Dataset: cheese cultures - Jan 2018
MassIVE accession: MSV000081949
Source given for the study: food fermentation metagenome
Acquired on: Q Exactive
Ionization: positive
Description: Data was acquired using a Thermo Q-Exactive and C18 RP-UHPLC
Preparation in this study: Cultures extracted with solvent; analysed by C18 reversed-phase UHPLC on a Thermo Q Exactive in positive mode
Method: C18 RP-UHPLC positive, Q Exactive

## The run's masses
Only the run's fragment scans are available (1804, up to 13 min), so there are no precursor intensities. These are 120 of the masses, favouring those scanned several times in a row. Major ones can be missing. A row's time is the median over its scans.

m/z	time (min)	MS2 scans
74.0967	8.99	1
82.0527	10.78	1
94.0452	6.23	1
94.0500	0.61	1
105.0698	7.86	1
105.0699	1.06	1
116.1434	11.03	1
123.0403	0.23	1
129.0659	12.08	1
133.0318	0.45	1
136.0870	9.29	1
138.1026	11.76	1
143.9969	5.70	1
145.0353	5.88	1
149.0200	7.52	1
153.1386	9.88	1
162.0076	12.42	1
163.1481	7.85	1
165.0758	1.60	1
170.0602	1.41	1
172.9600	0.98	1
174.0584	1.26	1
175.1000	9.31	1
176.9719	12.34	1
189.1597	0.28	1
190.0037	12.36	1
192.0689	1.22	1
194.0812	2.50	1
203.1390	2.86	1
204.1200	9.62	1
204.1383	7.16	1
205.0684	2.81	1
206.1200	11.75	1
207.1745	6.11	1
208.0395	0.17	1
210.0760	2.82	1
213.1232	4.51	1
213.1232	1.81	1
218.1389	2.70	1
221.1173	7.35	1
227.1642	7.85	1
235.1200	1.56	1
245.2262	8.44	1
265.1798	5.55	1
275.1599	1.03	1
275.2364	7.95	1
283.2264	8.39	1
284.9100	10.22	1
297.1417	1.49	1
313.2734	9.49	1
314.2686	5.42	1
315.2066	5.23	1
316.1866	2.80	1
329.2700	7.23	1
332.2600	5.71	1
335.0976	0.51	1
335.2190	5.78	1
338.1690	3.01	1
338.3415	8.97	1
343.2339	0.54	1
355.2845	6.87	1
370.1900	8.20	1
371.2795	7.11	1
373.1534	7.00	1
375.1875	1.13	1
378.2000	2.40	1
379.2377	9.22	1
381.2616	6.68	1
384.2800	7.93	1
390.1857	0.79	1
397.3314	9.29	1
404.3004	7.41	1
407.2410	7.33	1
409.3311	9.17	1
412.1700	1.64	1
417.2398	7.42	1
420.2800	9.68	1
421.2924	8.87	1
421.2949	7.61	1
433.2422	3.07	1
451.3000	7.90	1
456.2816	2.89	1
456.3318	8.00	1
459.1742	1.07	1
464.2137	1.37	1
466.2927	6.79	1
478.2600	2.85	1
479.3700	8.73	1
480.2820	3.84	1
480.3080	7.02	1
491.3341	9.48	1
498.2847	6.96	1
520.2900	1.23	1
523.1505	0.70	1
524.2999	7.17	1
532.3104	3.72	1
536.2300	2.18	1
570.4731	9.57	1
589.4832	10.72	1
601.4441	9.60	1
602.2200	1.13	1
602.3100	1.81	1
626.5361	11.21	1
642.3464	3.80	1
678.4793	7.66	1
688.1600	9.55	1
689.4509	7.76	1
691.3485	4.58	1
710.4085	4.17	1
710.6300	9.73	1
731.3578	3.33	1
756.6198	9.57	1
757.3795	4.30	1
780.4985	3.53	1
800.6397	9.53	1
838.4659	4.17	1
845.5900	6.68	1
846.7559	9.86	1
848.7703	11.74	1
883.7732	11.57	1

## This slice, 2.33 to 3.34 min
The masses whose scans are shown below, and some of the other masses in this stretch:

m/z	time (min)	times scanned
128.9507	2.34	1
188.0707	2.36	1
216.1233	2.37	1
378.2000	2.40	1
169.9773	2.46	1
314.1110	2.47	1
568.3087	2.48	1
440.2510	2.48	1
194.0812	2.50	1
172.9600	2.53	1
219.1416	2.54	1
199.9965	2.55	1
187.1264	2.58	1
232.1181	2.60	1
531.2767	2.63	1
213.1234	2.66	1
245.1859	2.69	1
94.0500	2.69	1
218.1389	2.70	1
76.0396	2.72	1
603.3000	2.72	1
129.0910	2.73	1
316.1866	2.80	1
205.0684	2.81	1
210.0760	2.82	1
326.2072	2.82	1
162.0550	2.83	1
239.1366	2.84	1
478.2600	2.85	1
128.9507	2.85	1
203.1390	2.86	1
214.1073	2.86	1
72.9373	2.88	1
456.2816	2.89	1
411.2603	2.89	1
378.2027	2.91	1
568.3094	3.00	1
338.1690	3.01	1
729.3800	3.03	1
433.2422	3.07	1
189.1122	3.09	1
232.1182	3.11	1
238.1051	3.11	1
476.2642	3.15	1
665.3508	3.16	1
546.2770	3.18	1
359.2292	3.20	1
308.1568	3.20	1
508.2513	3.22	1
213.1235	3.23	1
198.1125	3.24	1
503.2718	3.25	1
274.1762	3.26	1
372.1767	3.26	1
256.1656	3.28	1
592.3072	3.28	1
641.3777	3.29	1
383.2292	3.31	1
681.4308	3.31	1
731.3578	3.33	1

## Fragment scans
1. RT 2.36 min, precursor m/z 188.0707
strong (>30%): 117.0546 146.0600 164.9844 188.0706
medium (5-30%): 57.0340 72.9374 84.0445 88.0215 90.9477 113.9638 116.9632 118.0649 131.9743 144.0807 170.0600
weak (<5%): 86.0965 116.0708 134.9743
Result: Composition C11H10NO2+; not identified further. Estimated probability 0.99.
Assigned peaks:
- 57.0340: C3H5O+
- 84.0445: C4H6NO+
- 118.0649: C8H8N+
- 144.0807: C10H10N+
- 146.0600: C9H8NO+
- 170.0600: C11H8NO+
- 188.0706: C11H10NO2+ (precursor)

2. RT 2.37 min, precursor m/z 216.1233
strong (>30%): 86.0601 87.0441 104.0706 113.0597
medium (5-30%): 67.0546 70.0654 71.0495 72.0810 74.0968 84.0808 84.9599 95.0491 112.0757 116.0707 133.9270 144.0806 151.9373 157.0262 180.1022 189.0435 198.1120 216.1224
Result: Composition C10H18NO4+; not identified further. Estimated probability 0.99.
Assigned peaks:
- 67.0546: C5H7+
- 70.0654: C4H8N+
- 71.0495: C4H7O+
- 72.0810: C4H10N+
- 74.0968: C4H12N+
- 84.0808: C5H10N+
- 86.0601: C4H8NO+
- 87.0441: C4H7O2+
- 95.0491: C6H7O+
- 104.0706: C4H10NO2+
- 112.0757: C6H10NO+
- 113.0597: C6H9O2+
- 116.0707: C5H10NO2+
- 144.0806: C10H10N+
- 180.1022: C10H14NO2+
- 198.1120: C10H16NO3+
- 216.1224: C10H18NO4+ (precursor)

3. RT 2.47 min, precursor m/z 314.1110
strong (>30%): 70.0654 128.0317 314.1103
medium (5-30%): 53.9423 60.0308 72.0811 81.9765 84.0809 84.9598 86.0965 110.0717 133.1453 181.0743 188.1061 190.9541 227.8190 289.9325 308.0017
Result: Likely formula C14H17N3O4 ([M+Na]+, ion C14H17N3NaO4+). Estimated probability 0.94.
Ranked candidates for C14H17N3O4 [M+Na]+:
- NC(CO)C(=O)NC(Cc1c[nH]c2ccccc12)C(=O)O (28%)
- Trp-Ser, NC(Cc1c[nH]c2ccccc12)C(=O)NC(CO)C(=O)O (22%)
- other (50%)
Assigned peaks:
- 70.0654: C4H8N+
- 72.0811: C4H10N+
- 84.0809: C5H10N+
- 86.0965: C5H12N+
- 110.0717: C5H8N3+
- 128.0317: C3H7NNaO3+
- 181.0743: C10H10N2Na+
- 188.1061: C12H14NO+
- 314.1103: C14H17N3NaO4+ (precursor)

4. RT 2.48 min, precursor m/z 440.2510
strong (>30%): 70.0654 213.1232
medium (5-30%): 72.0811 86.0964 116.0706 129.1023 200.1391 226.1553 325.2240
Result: Likely formula C20H33N5O6 ([M+H]+, ion C20H34N5O6+). Estimated probability 0.95. Class: Polypeptides.
Ranked candidates for C20H33N5O6 [M+H]+:
- CCC(C)C(NC(=O)C(N)CC(N)=O)C(=O)N1CCCC1C(=O)N1CCCC1C(=O)O (in silico) (15%)
- other (85%)
Assigned peaks:
- 70.0654: C4H8N+
- 72.0811: C4H10N+
- 86.0964: C5H12N+
- 116.0706: C5H10NO2+
- 129.1023: C6H13N2O+
- 200.1391: C9H18N3O2+
- 213.1232: C10H17N2O3+
- 226.1553: C11H20N3O2+
- 325.2240: C16H29N4O3+

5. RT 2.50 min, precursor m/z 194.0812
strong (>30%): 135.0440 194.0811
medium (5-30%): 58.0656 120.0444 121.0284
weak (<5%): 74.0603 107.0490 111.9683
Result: Composition C10H12NO3+; not identified further. Estimated probability 0.99.
Ranked candidates for C10H11NO3 [M+H]+:
- Nocazoline A, OCC1COC(c2ccccc2O)=N1 (17%)
- 2-hydroxy-N-(oxetan-3-yl)benzamide, O=C(NC1COC1)c1ccccc1O (6%)
- other (77%)
Assigned peaks:
- 58.0656: C3H8N+
- 74.0603: C3H8NO+
- 107.0490: C7H7O+
- 120.0444: C7H6NO+
- 121.0284: C7H5O2+
- 135.0440: C8H7O2+
- 194.0811: C10H12NO3+ (precursor)

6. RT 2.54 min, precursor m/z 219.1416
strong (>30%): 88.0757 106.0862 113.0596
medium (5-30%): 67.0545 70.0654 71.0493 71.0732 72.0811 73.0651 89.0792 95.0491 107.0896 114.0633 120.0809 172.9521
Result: Composition C10H20NO4+; not identified further. The selected precursor is its M+1 isotope peak. Estimated probability 0.98.

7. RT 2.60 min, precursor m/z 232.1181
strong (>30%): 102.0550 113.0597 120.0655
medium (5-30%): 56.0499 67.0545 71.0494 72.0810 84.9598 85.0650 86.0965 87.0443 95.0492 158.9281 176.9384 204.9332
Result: Likely formula C10H17NO5 ([M+H]+, ion C10H18NO5+). Estimated probability 0.86.
Ranked candidates for C10H17NO5 [M+H]+:
- CC(=CC(=O)N(O)CCCC(=O)O)CCO (in silico) (18%)
- other (82%)
Assigned peaks:
- 56.0499: C3H6N+
- 67.0545: C5H7+
- 71.0494: C4H7O+
- 72.0810: C4H10N+
- 85.0650: C5H9O+
- 86.0965: C5H12N+
- 87.0443: C4H7O2+
- 95.0492: C6H7O+
- 102.0550: C4H8NO2+
- 113.0597: C6H9O2+
- 120.0655: C4H10NO3+

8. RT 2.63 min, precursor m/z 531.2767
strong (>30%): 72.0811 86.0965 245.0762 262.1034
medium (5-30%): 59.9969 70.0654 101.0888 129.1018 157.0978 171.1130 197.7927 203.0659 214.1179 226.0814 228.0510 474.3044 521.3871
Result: Likely formula C22H38N6O9 ([M+H]+, ion C22H39N6O9+). Estimated probability 0.97. Class: Polypeptides.
Assigned peaks:
- 70.0654: C4H8N+
- 72.0811: C4H10N+
- 86.0965: C5H12N+
- 129.1018: C6H13N2O+
- 157.0978: C7H13N2O2+
- 171.1130: C8H15N2O2+
- 203.0659: C7H11N2O5+
- 214.1179: C9H16N3O3+
- 226.0814: C9H12N3O4+
- 245.0762: C9H13N2O6+
- 262.1034: C9H16N3O6+

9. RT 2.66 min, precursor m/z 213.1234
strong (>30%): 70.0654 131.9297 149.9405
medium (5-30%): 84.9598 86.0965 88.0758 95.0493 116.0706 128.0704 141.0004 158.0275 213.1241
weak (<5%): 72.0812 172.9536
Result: Tentatively Pro-Pro, O=C(O)C1CCCN1C(=O)C1CCCN1 or a related isomer (C10H16N2O3, [M+H]+). Estimated probability 0.56. Class: Carboxylic acids and derivatives. This scan alone may not settle the call.
Assigned peaks:
- 70.0654: C4H8N+
- 72.0812: C4H10N+
- 86.0965: C5H12N+
- 88.0758: C4H10NO+
- 95.0493: C6H7O+
- 116.0706: C5H10NO2+
- 128.0704: C6H10NO2+
- 213.1241: C10H17N2O3+ (precursor)

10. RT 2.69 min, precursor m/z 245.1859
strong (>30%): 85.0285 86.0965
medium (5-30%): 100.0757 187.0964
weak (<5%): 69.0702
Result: C12H24N2O3, [M+H]+: Leucylleucine or an isomer (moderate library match). CC(C)CC(N)C(=O)NC(CC(C)C)C(=O)O The spectrum does not separate it from H-Leu-Ile-OH (CCC(C)C(NC(=O)C(N)CC(C)C)C(=O)O).
Assigned peaks:
- 86.0965: C5H12N+

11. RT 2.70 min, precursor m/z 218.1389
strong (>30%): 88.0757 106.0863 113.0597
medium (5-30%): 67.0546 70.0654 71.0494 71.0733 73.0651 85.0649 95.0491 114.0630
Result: Composition C10H20NO4+; not identified further. Estimated probability 1.00.
Assigned peaks:
- 67.0546: C5H7+
- 70.0654: C4H8N+
- 71.0494: C4H7O+
- 73.0651: C4H9O+
- 85.0649: C5H9O+
- 88.0757: C4H10NO+
- 95.0491: C6H7O+
- 106.0863: C4H12NO2+
- 113.0597: C6H9O2+

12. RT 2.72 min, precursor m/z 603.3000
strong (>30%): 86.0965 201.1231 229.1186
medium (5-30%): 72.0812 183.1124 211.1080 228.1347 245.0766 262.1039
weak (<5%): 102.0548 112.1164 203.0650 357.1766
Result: Likely formula C25H42N6O11 ([M+H]+, ion C25H43N6O11+). Estimated probability 0.99.
Assigned peaks:
- 72.0812: C4H10N+
- 86.0965: C5H12N+
- 102.0548: C4H8NO2+
- 183.1124: C9H15N2O2+
- 201.1231: C9H17N2O3+
- 211.1080: C10H15N2O3+
- 228.1347: C10H18N3O3+
- 229.1186: C10H17N2O4+
- 245.0766: C9H13N2O6+
- 262.1039: C9H16N3O6+

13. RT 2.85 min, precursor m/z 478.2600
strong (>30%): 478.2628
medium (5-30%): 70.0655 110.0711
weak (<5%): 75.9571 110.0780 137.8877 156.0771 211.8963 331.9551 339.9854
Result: Low-mass fragments fit 110.0711 C5H8N3+, 70.0655 C4H8N+. Possible markers: 110.0711 (histidine immonium), 70.0655 (proline immonium).

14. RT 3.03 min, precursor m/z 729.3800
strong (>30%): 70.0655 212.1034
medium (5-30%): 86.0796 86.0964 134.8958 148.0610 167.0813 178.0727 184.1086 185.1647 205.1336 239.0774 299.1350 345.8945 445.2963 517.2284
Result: Likely formula C31H52N8O12 ([M+H]+, ion C31H53N8O12+). Estimated probability 0.84.
Assigned peaks:
- 70.0655: C4H8N+
- 86.0964: C5H12N+
- 167.0813: C8H11N2O2+
- 178.0727: C7H8N5O+
- 184.1086: C8H14N3O2+
- 185.1647: C10H21N2O+
- 205.1336: C12H17N2O+
- 212.1034: C9H14N3O3+
- 239.0774: C9H11N4O4+
- 517.2284: C24H37O12+

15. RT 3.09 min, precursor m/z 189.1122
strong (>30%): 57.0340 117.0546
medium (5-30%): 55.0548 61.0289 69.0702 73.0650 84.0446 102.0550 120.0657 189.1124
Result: Likely formula C9H16O4 ([M+H]+, ion C9H17O4+). Estimated probability 0.83.
Ranked candidates for C9H16O4 [M+H]+:
- (2-ethyl-2-methyl-1,3-dioxolan-4-yl)methyl acetate, CCC1(C)OCC(COC(C)=O)O1 (15%)
- (5,6-dimethyl-1,4-dioxan-2-yl)methyl acetate, CC(=O)OCC1COC(C)C(C)O1 (3%)
- other (82%)
Assigned peaks:
- 55.0548: C4H7+
- 57.0340: C3H5O+
- 61.0289: C2H5O2+
- 69.0702: C5H9+
- 73.0650: C4H9O+
- 117.0546: C5H9O3+
- 189.1124: C9H17O4+ (precursor)

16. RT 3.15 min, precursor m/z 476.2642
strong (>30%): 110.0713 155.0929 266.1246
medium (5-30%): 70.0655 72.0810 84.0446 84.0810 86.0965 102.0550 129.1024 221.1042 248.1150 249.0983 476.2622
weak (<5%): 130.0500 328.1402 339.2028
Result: Likely formula C22H33N7O5 ([M+H]+, ion C22H34N7O5+). Estimated probability 0.71.
Ranked candidates for C22H33N7O5 [M+H]+:
- CC(C)CC1NC(=O)C2CCCN2C(=O)C(CCC(N)=O)NC(=O)C(Cc2cnc[nH]2)NC1=O (in silico) (6%)
- CCC(C)C1NC(=O)C2CCCN2C(=O)C(CCC(N)=O)NC(=O)C(Cc2cnc[nH]2)NC1=O (in silico) (6%)
- other (88%)
Assigned peaks:
- 70.0655: C4H8N+
- 72.0810: C4H10N+
- 84.0446: C4H6NO+
- 84.0810: C5H10N+
- 86.0965: C5H12N+
- 102.0550: C4H8NO2+
- 110.0713: C5H8N3+
- 129.1024: C6H13N2O+
- 130.0500: C5H8NO3+
- 155.0929: C6H11N4O+
- 248.1150: C11H14N5O2+
- 249.0983: C11H13N4O3+
- 266.1246: C11H16N5O3+
- 328.1402: C16H18N5O3+
- 339.2028: C16H27N4O4+
- 476.2622: C22H34N7O5+ (precursor)

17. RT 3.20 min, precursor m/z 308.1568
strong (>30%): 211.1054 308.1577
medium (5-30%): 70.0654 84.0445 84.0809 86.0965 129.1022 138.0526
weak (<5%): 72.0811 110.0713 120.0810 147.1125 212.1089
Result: Likely formula C13H23N3O4 ([M+Na]+, ion C13H23N3NaO4+). Estimated probability 0.95.
Assigned peaks:
- 70.0654: C4H8N+
- 72.0811: C4H10N+
- 84.0445: C4H6NO+
- 84.0809: C5H10N+
- 86.0965: C5H12N+
- 110.0713: C5H8N3+
- 120.0810: C8H10N+
- 129.1022: C6H13N2O+
- 138.0526: C5H9NNaO2+
- 147.1125: C6H15N2O2+
- 211.1054: C8H16N2NaO3+
- 308.1577: C13H23N3NaO4+ (precursor)

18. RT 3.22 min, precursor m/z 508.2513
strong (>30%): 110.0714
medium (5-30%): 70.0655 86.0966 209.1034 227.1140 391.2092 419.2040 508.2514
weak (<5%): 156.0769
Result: Likely formula C22H33N7O7 ([M+H]+, ion C22H34N7O7+). Estimated probability 0.96. Class: Polypeptides.
Ranked candidates for C22H33N7O7 [M+H]+:
- CCC(C)C(NC(=O)CNC(=O)C1CCC(=O)N1)C(=O)NC(Cc1cnc[nH]1)C(=O)NC(C)C(=O)O (in silico) (21%)
- other (79%)
Assigned peaks:
- 70.0655: C4H8N+
- 86.0966: C5H12N+
- 110.0714: C5H8N3+
- 156.0769: C6H10N3O2+
- 209.1034: C9H13N4O2+
- 227.1140: C9H15N4O3+
- 391.2092: C18H27N6O4+
- 419.2040: C19H27N6O5+
- 508.2514: C22H34N7O7+ (precursor)

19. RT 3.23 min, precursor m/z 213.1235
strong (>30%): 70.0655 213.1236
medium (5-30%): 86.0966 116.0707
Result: Likely formula C10H16N2O3 ([M+H]+, ion C10H17N2O3+). Estimated probability 1.00.
Ranked candidates for C10H16N2O3 [M+H]+:
- Pro-Pro, O=C(O)C1CCCN1C(=O)C1CCCN1 (36%)
- other (64%)
Assigned peaks:
- 70.0655: C4H8N+
- 86.0966: C5H12N+
- 116.0707: C5H10NO2+
- 213.1236: C10H17N2O3+ (precursor)

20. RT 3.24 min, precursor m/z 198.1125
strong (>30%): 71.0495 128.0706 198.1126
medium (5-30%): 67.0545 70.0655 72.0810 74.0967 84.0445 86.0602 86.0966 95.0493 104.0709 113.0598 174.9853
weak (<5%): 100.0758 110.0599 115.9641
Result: Composition C10H16NO3+; not identified further. Estimated probability 1.00.
Assigned peaks:
- 67.0545: C5H7+
- 70.0655: C4H8N+
- 71.0495: C4H7O+
- 72.0810: C4H10N+
- 74.0967: C4H12N+
- 84.0445: C4H6NO+
- 86.0602: C4H8NO+
- 86.0966: C5H12N+
- 95.0493: C6H7O+
- 100.0758: C5H10NO+
- 104.0709: C4H10NO2+
- 110.0599: C6H8NO+
- 113.0598: C6H9O2+
- 128.0706: C6H10NO2+
- 198.1126: C10H16NO3+ (precursor)

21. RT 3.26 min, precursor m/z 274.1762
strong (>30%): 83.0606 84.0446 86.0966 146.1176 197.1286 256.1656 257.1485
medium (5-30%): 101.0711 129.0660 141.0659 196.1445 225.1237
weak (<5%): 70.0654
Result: Likely formula C12H23N3O4 ([M+H]+, ion C12H24N3O4+). Estimated probability 1.00.
Ranked candidates for C12H23N3O4 [M+H]+:
- COC(=O)C(CC(C)C)NC(=O)C(N)CCC(N)=O (in silico) (18%)
- other (82%)
Assigned peaks:
- 70.0654: C4H8N+
- 83.0606: C4H7N2+
- 84.0446: C4H6NO+
- 86.0966: C5H12N+
- 101.0711: C4H9N2O+
- 129.0660: C5H9N2O2+
- 141.0659: C6H9N2O2+
- 146.1176: C7H16NO2+
- 196.1445: C10H18N3O+
- 197.1286: C10H17N2O2+
- 225.1237: C11H17N2O3+
- 256.1656: C12H22N3O3+
- 257.1485: C12H21N2O4+

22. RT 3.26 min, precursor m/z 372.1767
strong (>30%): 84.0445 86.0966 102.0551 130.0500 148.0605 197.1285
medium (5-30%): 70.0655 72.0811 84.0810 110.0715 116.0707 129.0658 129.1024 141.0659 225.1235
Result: Likely formula C16H25N3O7 ([M+H]+, ion C16H26N3O7+). Estimated probability 0.93.
Ranked candidates:
- CC(C)CC(NC(=O)C1CCC(=O)N1)C(=O)NC(CCC(=O)O)C(=O)O as [M+H]+ (in silico) (15%)
- Glu-Leu-Glu, CC(C)CC(NC(=O)C(N)CCC(=O)O)C(=O)NC(CCC(=O)O)C(=O)O as [M+H-H2O]+ (10%)
- other (75%)
Assigned peaks:
- 70.0655: C4H8N+
- 72.0811: C4H10N+
- 84.0445: C4H6NO+
- 84.0810: C5H10N+
- 86.0966: C5H12N+
- 102.0551: C4H8NO2+
- 110.0715: C5H8N3+
- 116.0707: C5H10NO2+
- 129.0658: C5H9N2O2+
- 129.1024: C6H13N2O+
- 130.0500: C5H8NO3+
- 141.0659: C6H9N2O2+
- 148.0605: C5H10NO4+
- 197.1285: C10H17N2O2+
- 225.1235: C11H17N2O3+

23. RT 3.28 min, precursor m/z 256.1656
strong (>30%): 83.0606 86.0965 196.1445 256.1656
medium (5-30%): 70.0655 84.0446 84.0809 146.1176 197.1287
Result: Comes out with scan 21, and together they fit one molecule, C12H23N3O4, as [M+H]+ there and [M+H-H2O]+ here. The ion is then C12H22N3O3+.
Assigned peaks:
- 70.0655: C4H8N+
- 83.0606: C4H7N2+
- 84.0446: C4H6NO+
- 84.0809: C5H10N+
- 86.0965: C5H12N+
- 146.1176: C7H16NO2+
- 196.1445: C10H18N3O+
- 197.1287: C10H17N2O2+
- 256.1656: C12H22N3O3+ (precursor)

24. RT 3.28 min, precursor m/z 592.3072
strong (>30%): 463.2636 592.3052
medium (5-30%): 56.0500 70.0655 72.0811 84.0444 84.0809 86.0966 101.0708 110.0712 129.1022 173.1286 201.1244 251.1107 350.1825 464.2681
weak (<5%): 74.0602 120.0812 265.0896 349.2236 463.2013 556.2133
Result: Likely formula C25H43N7O8 ([M+Na]+, ion C25H43N7NaO8+). This ion alone may not settle the call. Estimated probability 0.77.
Assigned peaks:
- 56.0500: C3H6N+
- 70.0655: C4H8N+
- 72.0811: C4H10N+
- 74.0602: C3H8NO+
- 84.0444: C4H6NO+
- 84.0809: C5H10N+
- 86.0966: C5H12N+
- 101.0708: C4H9N2O+
- 110.0712: C5H8N3+
- 120.0812: C8H10N+
- 129.1022: C6H13N2O+
- 173.1286: C8H17N2O2+
- 463.2636: C20H36N6NaO5+
- 592.3052: C25H43N7NaO8+ (precursor)

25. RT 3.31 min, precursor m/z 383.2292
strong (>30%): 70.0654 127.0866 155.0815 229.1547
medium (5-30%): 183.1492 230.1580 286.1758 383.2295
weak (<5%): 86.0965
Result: Likely formula C18H30N4O5 ([M+H]+, ion C18H31N4O5+). Estimated probability 1.00.
Ranked candidates for C18H30N4O5 [M+H]+:
- CCC(C)C(NC(=O)C1CCCN1C(=O)CNC(=O)C1CCCN1)C(=O)O (in silico) (13%)
- CC(C)CC(NC(=O)C1CCCN1C(=O)CNC(=O)C1CCCN1)C(=O)O (in silico) (5%)
- other (82%)
Assigned peaks:
- 70.0654: C4H8N+
- 86.0965: C5H12N+
- 127.0866: C6H11N2O+
- 155.0815: C7H11N2O2+
- 183.1492: C10H19N2O+
- 229.1547: C11H21N2O3+
- 286.1758: C13H24N3O4+
- 383.2295: C18H31N4O5+ (precursor)

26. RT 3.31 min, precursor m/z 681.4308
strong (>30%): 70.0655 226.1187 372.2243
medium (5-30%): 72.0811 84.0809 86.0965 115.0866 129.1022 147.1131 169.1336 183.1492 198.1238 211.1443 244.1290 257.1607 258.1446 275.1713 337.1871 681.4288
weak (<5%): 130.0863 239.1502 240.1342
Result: Likely formula C32H56N8O8 ([M+H]+, ion C32H57N8O8+). Estimated probability 0.98.
Ranked candidates for C32H56N8O8 [M+H]+:
- CC(C)CC(N)C(=O)N1CCCC1C(=O)NC(C(=O)N1CCCC1C(=O)NC(CCC(N)=O)C(=O)NC(CCCCN)C(=O)O)C(C)C (8%)
- CCC(C)C(NC(=O)C1CCCN1C(=O)C(N)C(C)C)C(=O)N1CCCC1C(=O)NC(CCC(N)=O)C(=O)NC(CCCCN)C(=O)O (in silico) (3%)
- other (89%)
Assigned peaks:
- 70.0655: C4H8N+
- 72.0811: C4H10N+
- 84.0809: C5H10N+
- 86.0965: C5H12N+
- 115.0866: C5H11N2O+
- 129.1022: C6H13N2O+
- 130.0863: C6H12NO2+
- 147.1131: C6H15N2O2+
- 169.1336: C9H17N2O+
- 183.1492: C10H19N2O+
- 198.1238: C9H16N3O2+
- 211.1443: C11H19N2O2+
- 226.1187: C10H16N3O3+
- 239.1502: C11H19N4O2+
- 240.1342: C11H18N3O3+
- 244.1290: C10H18N3O4+
- 257.1607: C11H21N4O3+
- 258.1446: C11H20N3O4+
- 275.1713: C11H23N4O4+
- 372.2243: C16H30N5O5+
- 681.4288: C32H57N8O8+ (precursor)

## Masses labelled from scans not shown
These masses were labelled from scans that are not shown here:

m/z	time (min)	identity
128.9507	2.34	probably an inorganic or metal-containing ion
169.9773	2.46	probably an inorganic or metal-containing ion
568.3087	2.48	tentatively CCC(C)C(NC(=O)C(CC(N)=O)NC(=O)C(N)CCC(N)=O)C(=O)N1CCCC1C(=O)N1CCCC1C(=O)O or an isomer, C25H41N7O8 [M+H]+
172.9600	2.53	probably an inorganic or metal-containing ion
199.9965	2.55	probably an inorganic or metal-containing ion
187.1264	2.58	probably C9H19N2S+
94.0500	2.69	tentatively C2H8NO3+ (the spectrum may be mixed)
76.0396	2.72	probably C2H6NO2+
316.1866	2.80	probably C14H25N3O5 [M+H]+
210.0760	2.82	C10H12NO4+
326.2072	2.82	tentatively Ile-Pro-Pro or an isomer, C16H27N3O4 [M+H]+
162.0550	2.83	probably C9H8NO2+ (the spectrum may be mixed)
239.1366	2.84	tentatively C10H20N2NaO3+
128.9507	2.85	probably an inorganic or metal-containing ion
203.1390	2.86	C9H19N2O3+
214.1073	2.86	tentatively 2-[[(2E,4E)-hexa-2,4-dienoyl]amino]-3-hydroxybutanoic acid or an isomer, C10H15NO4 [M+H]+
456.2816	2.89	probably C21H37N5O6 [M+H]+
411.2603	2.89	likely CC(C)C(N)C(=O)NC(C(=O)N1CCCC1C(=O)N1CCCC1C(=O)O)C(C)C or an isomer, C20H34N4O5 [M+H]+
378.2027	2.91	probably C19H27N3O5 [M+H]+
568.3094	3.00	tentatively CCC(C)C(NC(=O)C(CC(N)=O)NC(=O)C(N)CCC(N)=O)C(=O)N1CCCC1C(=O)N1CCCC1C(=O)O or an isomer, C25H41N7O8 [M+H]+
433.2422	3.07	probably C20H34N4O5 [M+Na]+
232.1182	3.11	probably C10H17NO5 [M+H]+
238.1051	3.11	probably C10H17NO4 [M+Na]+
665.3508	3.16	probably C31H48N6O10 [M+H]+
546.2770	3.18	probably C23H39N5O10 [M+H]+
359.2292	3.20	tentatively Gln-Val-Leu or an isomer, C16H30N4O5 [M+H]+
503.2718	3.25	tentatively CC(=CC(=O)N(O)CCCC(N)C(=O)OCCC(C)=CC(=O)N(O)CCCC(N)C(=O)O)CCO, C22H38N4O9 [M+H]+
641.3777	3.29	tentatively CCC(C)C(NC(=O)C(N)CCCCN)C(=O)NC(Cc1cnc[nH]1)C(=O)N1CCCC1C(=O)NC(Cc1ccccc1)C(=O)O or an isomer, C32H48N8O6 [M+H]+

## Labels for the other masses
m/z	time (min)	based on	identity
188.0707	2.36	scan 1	C11H10NO2+
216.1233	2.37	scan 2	C10H18NO4+
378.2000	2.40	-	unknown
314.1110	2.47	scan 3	probably C14H17N3O4 [M+Na]+
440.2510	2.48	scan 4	probably C20H33N5O6 [M+H]+
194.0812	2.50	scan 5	C10H12NO3+
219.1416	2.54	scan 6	perhaps an isotope peak of C10H20NO4+
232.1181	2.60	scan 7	probably C10H17NO5 [M+H]+
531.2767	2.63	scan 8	probably C22H38N6O9 [M+H]+
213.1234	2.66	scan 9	tentatively Pro-Pro or an isomer, C10H16N2O3 [M+H]+
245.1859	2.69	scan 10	tentatively Leucylleucine or an isomer, C12H24N2O3 [M+H]+
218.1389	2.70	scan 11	C10H20NO4+
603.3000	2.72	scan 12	probably C25H42N6O11 [M+H]+
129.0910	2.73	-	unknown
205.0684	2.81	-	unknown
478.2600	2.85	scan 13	unknown
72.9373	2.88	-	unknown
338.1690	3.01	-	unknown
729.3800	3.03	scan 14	probably C31H52N8O12 [M+H]+
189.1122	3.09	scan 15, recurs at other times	probably C9H16O4 [M+H]+ (perhaps background, or a peak's tail)
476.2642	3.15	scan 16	probably C22H33N7O5 [M+H]+
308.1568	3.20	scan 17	probably C13H23N3O4 [M+Na]+
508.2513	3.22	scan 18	probably C22H33N7O7 [M+H]+
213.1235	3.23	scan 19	probably C10H16N2O3 [M+H]+
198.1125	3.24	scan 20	C10H16NO3+
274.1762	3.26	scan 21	probably C12H23N3O4 [M+H]+
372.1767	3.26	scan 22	probably C16H25N3O7 [M+H]+
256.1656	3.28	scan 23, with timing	probably [M+H-H2O]+ of the molecule that gives 274.1762 (C12H23N3O4)
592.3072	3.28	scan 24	probably C25H43N7O8 [M+Na]+
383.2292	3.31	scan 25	probably C18H30N4O5 [M+H]+
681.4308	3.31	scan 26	probably C32H56N8O8 [M+H]+
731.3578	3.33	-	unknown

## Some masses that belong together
- At 3.26 min, 2 masses probably come from one molecule, C12H23N3O4: 274.1762 [M+H]+ and 256.1656 [M+H-H2O]+.